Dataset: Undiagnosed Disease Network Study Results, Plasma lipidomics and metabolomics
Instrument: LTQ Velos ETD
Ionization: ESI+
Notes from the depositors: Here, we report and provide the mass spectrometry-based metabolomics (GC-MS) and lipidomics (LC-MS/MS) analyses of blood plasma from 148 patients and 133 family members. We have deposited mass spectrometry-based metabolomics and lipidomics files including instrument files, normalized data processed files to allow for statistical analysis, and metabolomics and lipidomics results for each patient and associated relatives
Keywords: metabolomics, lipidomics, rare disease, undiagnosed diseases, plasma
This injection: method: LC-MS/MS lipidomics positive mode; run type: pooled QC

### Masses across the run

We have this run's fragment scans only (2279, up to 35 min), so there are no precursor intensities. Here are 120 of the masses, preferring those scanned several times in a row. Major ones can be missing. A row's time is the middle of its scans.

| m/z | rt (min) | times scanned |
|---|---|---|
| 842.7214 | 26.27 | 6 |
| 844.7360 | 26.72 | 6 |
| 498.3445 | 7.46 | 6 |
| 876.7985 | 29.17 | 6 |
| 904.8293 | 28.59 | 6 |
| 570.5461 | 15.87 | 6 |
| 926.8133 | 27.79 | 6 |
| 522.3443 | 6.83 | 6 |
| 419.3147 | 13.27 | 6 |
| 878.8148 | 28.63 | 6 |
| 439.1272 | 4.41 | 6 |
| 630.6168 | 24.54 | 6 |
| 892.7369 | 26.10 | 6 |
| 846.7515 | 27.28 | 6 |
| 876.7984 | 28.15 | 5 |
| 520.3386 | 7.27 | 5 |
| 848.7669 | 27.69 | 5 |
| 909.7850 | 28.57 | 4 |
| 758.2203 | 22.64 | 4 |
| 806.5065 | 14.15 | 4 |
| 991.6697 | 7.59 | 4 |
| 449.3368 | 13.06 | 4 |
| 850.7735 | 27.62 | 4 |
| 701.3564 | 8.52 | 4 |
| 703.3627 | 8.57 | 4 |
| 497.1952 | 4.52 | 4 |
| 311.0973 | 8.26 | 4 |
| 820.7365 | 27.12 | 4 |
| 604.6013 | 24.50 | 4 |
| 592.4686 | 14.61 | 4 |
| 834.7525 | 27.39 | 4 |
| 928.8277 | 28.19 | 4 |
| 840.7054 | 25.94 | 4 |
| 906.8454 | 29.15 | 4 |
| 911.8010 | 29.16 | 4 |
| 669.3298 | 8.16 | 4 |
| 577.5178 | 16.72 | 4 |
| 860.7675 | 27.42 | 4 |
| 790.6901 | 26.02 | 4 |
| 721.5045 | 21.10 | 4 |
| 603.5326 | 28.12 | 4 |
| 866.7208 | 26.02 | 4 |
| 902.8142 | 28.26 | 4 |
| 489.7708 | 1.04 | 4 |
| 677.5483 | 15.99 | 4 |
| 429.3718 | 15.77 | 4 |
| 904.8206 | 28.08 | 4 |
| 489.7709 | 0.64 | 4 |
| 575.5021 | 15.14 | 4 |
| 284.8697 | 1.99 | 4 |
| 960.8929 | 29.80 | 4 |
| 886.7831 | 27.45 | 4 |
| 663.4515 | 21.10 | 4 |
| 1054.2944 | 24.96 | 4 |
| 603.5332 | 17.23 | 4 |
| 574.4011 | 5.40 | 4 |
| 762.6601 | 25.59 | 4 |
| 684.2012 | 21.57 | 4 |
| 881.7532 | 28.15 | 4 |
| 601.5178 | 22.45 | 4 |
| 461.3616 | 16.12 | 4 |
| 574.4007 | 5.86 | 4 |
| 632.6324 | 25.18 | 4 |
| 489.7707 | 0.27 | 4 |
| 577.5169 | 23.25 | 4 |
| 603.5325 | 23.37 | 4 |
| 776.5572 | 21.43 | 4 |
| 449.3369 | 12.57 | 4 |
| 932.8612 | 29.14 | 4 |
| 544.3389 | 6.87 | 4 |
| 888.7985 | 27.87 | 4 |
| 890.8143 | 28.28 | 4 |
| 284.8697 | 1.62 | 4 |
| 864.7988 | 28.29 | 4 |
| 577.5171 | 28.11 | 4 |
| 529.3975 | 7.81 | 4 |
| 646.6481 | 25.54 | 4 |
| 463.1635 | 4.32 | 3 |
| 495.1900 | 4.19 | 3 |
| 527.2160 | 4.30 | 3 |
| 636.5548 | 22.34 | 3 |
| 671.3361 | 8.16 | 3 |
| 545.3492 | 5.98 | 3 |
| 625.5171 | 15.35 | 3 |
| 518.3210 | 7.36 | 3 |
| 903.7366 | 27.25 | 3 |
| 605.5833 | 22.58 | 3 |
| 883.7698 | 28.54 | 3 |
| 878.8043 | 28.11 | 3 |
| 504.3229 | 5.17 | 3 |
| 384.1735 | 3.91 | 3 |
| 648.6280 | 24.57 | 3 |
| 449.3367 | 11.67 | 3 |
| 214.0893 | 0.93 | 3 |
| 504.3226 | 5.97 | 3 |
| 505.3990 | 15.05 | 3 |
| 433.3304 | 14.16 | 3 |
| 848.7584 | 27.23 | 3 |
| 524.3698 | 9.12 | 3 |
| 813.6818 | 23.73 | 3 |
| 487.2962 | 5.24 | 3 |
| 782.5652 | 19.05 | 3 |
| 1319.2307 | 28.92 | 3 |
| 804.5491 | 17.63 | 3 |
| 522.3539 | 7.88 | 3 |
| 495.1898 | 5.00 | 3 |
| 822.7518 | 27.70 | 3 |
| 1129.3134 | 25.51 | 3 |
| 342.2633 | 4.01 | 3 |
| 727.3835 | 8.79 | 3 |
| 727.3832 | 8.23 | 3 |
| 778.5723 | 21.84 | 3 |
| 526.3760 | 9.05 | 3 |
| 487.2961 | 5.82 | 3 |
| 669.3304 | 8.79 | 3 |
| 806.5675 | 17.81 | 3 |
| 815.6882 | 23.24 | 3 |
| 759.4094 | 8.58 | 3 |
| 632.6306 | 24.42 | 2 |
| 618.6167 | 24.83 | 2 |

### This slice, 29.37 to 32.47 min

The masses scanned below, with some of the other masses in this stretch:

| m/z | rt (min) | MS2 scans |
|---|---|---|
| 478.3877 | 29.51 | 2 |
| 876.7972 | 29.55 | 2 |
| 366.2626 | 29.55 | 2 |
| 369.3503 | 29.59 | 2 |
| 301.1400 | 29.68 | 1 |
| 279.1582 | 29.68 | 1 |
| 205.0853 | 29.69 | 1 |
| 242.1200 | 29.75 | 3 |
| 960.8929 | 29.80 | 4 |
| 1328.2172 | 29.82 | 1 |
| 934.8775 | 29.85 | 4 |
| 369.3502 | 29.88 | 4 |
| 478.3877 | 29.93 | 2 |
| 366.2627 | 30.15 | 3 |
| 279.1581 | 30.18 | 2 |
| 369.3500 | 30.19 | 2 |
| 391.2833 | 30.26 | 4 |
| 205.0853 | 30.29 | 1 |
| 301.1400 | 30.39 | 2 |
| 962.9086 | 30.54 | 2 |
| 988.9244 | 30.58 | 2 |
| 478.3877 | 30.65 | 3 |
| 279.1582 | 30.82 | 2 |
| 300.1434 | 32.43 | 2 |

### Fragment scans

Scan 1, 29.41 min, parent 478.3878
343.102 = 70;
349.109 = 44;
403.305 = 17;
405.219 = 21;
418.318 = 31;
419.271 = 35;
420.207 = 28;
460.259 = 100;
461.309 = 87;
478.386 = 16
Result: Tentative composition C29H52NO4+. A better scan would help confirm this. Much of the strong signal is not assigned to this ion.

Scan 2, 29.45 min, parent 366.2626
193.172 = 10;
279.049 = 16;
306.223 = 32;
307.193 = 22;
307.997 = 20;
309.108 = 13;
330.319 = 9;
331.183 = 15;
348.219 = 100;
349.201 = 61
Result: Tentative composition C21H36NO4+. A better scan would help confirm this. Much of the strong signal is not assigned to this ion.

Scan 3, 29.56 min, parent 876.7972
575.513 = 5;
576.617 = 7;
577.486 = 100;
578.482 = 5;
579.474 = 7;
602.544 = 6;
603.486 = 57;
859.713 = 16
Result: The ion is C55H106NO6+. A better scan would help confirm this.

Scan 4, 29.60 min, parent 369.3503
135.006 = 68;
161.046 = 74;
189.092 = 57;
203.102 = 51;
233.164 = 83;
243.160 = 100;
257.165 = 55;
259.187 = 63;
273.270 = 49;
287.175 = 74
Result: The ion is C27H45+. A better scan would help confirm this. Much of the strong signal is not assigned to this ion.

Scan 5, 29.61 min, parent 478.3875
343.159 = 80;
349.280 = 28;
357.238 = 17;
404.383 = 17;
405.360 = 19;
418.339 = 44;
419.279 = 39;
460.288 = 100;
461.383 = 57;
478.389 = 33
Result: Tentative composition C29H52NO4+. Much of the strong signal is not assigned to this ion.

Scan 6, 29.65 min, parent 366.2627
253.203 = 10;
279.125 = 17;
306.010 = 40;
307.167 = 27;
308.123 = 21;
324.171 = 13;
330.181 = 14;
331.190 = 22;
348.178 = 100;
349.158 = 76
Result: Tentative composition C21H36NO4+. A better scan would help confirm this. Much of the strong signal is not assigned to this ion.

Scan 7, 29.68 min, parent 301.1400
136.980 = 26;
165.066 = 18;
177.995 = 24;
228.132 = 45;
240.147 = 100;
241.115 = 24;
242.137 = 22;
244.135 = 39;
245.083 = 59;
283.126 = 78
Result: Tentative composition C16H22NaO4+.

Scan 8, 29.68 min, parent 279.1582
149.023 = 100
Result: Ion C16H23O4+, likely [M+H]+ of C16H22O4; structure open. (p = 0.84).
Structure candidates for C16H22O4 [M+H]+, most likely first:
- Dibutyl phthalate, CCCCOC(=O)c1ccccc1C(=O)OCCCC, p=29%
- Diisobutyl phthalate, CC(C)COC(=O)c1ccccc1C(=O)OCC(C)C, p=7%
- Octyl hydrogen phthalate, CCCCCCCCOC(=O)c1ccccc1C(=O)O, p=7%
- none of these, p=57%

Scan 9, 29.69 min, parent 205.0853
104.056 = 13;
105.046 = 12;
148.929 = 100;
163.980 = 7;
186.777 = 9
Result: The ion is C12H13O3+. A better scan would help confirm this. Much of the strong signal is not assigned to this ion.

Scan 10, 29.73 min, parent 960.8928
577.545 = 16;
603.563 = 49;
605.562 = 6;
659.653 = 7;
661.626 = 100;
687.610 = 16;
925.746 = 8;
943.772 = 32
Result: The ion is C61H118NO6+. A better scan would help confirm this.

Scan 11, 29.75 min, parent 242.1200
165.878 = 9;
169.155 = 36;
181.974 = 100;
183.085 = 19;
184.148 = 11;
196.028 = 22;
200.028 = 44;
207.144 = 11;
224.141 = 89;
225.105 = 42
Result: Tentative composition C12H20NO2S+. A better scan would help confirm this. Much of the strong signal is not assigned to this ion.

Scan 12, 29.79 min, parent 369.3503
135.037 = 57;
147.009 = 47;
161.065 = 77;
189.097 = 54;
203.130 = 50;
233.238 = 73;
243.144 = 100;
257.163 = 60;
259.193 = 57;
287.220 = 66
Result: Tentative composition C27H45+. A better scan would help confirm this. Much of the strong signal is not assigned to this ion.

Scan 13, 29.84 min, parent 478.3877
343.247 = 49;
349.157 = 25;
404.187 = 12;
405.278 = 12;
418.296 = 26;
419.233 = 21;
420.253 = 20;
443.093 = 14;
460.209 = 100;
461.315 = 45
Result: Tentative composition C29H52NO4+. Much of the strong signal is not assigned to this ion.

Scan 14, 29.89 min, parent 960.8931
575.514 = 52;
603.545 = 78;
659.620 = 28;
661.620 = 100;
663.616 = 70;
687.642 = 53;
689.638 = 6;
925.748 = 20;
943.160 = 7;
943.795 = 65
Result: The ion is C61H118NO6+.

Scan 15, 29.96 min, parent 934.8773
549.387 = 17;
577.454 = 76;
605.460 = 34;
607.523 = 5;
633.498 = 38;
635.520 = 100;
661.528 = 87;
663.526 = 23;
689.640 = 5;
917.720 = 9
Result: Tentative composition C59H116NO6+. Much of the strong signal is not assigned to this ion.

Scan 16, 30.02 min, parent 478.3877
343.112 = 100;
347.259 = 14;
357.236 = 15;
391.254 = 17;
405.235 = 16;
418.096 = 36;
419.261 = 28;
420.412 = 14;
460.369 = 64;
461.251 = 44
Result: Tentative composition C29H52NO4+. Much of the strong signal is not assigned to this ion.

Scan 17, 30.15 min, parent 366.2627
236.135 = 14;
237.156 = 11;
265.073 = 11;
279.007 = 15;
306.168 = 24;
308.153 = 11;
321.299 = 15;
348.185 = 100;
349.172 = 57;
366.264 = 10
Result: Tentative composition C21H36NO4+. A better scan would help confirm this. Much of the strong signal is not assigned to this ion.

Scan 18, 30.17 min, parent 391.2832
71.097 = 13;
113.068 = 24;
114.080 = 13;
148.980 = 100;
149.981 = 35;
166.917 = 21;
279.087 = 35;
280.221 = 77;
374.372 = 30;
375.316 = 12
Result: The ion is C24H39O4+. A better scan would help confirm this. Much of the strong signal is not assigned to this ion.

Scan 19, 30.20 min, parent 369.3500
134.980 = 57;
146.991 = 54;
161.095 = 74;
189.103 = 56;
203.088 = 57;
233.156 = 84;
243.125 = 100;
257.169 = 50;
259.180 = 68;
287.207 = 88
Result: The ion is C27H45+. A better scan would help confirm this. Much of the strong signal is not assigned to this ion.

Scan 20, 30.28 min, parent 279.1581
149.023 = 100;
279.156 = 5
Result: Ion C16H23O4+, likely [M+H]+ of C16H22O4; structure open. (p = 0.79).
Structure candidates for C16H22O4 [M+H]+, most likely first:
- Octyl hydrogen phthalate, CCCCCCCCOC(=O)c1ccccc1C(=O)O, p=26%
- Dibutyl phthalate, CCCCOC(=O)c1ccccc1C(=O)OCCCC, p=7%
- Diisobutyl phthalate, CC(C)COC(=O)c1ccccc1C(=O)OCC(C)C, p=7%
- none of these, p=60%

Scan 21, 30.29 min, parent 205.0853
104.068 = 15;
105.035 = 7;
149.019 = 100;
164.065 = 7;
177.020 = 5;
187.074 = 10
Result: Tentative composition C12H13O3+. A better scan would help confirm this. Much of the strong signal is not assigned to this ion.

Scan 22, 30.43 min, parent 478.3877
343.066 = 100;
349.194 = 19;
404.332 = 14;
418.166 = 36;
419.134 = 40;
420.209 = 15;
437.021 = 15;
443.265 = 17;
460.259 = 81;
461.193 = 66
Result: Tentative composition C29H52NO4+. Much of the strong signal is not assigned to this ion.

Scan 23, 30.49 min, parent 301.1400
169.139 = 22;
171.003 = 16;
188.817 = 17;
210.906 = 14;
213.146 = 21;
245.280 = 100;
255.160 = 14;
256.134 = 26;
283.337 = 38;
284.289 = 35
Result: Tentative composition C16H22NaO4+. A better scan would help confirm this.

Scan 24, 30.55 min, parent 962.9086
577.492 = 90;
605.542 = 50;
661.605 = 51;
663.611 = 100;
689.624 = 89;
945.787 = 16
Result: The ion is C61H120NO6+.

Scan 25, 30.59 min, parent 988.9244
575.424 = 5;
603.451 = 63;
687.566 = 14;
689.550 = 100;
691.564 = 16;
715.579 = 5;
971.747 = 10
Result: Tentative composition C63H122NO6+. Much of the strong signal is not assigned to this ion.

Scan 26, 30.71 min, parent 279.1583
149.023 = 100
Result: Ion C16H23O4+, likely [M+H]+ of C16H22O4; structure open. (p = 0.87). Class: Benzene and substituted derivatives.
Structure candidates for C16H22O4 [M+H]+, most likely first:
- Diisobutyl phthalate, CC(C)COC(=O)c1ccccc1C(=O)OCC(C)C, p=23%
- Dibutyl phthalate, CCCCOC(=O)c1ccccc1C(=O)OCCCC, p=7%
- Octyl hydrogen phthalate, CCCCCCCCOC(=O)c1ccccc1C(=O)O, p=7%
- none of these, p=63%

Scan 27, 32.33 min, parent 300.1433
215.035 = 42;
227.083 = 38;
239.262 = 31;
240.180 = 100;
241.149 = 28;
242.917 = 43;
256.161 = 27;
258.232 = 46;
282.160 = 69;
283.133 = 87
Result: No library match. No confident formula.

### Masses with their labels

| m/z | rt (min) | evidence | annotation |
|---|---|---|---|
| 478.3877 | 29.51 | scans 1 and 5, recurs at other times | tentatively C29H52NO4+ (the spectrum may be mixed) (perhaps background, or a peak's tail) |
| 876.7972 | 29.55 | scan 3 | probably C55H106NO6+ |
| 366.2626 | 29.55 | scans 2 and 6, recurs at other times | tentatively C21H36NO4+ (the spectrum may be mixed) (perhaps background, or a peak's tail) |
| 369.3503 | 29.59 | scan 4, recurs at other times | probably C27H45+ (the spectrum may be mixed) (perhaps background, or a peak's tail) |
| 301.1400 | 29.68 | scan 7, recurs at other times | tentatively C16H22NaO4+ (perhaps background, or a peak's tail) |
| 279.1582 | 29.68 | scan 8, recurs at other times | probably C16H22O4 [M+H]+ (perhaps background, or a peak's tail) |
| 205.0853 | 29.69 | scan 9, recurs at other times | probably C12H13O3+ (the spectrum may be mixed) (perhaps background, or a peak's tail) |
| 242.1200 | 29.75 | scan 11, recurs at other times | tentatively C12H20NO2S+ (the spectrum may be mixed) (perhaps background, or a peak's tail) |
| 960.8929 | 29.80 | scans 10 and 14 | probably C61H118NO6+ |
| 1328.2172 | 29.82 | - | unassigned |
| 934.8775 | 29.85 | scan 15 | tentatively C59H116NO6+ (the spectrum may be mixed) |
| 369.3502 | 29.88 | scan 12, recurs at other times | tentatively C27H45+ (the spectrum may be mixed) (perhaps background, or a peak's tail) |
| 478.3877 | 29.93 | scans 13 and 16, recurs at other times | tentatively C29H52NO4+ (the spectrum may be mixed) (perhaps background, or a peak's tail) |
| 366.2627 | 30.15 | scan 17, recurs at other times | tentatively C21H36NO4+ (the spectrum may be mixed) (perhaps background, or a peak's tail) |
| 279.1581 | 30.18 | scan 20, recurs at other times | probably C16H22O4 [M+H]+ (perhaps background, or a peak's tail) |
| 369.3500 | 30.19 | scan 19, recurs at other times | probably C27H45+ (the spectrum may be mixed) (perhaps background, or a peak's tail) |
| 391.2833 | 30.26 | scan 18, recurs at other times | probably C24H39O4+ (the spectrum may be mixed) (perhaps background, or a peak's tail) |
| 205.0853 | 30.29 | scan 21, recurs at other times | tentatively C12H13O3+ (the spectrum may be mixed) (perhaps background, or a peak's tail) |
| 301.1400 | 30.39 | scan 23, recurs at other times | tentatively C16H22NaO4+ (perhaps background, or a peak's tail) |
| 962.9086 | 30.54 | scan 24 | probably C61H120NO6+ |
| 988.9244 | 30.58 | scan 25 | tentatively C63H122NO6+ (the spectrum may be mixed) |
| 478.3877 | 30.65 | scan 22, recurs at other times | tentatively C29H52NO4+ (the spectrum may be mixed) (perhaps background, or a peak's tail) |
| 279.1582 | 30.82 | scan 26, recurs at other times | probably C16H22O4 [M+H]+ (perhaps background, or a peak's tail) |
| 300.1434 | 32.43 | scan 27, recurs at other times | unassigned (perhaps background, or a peak's tail) |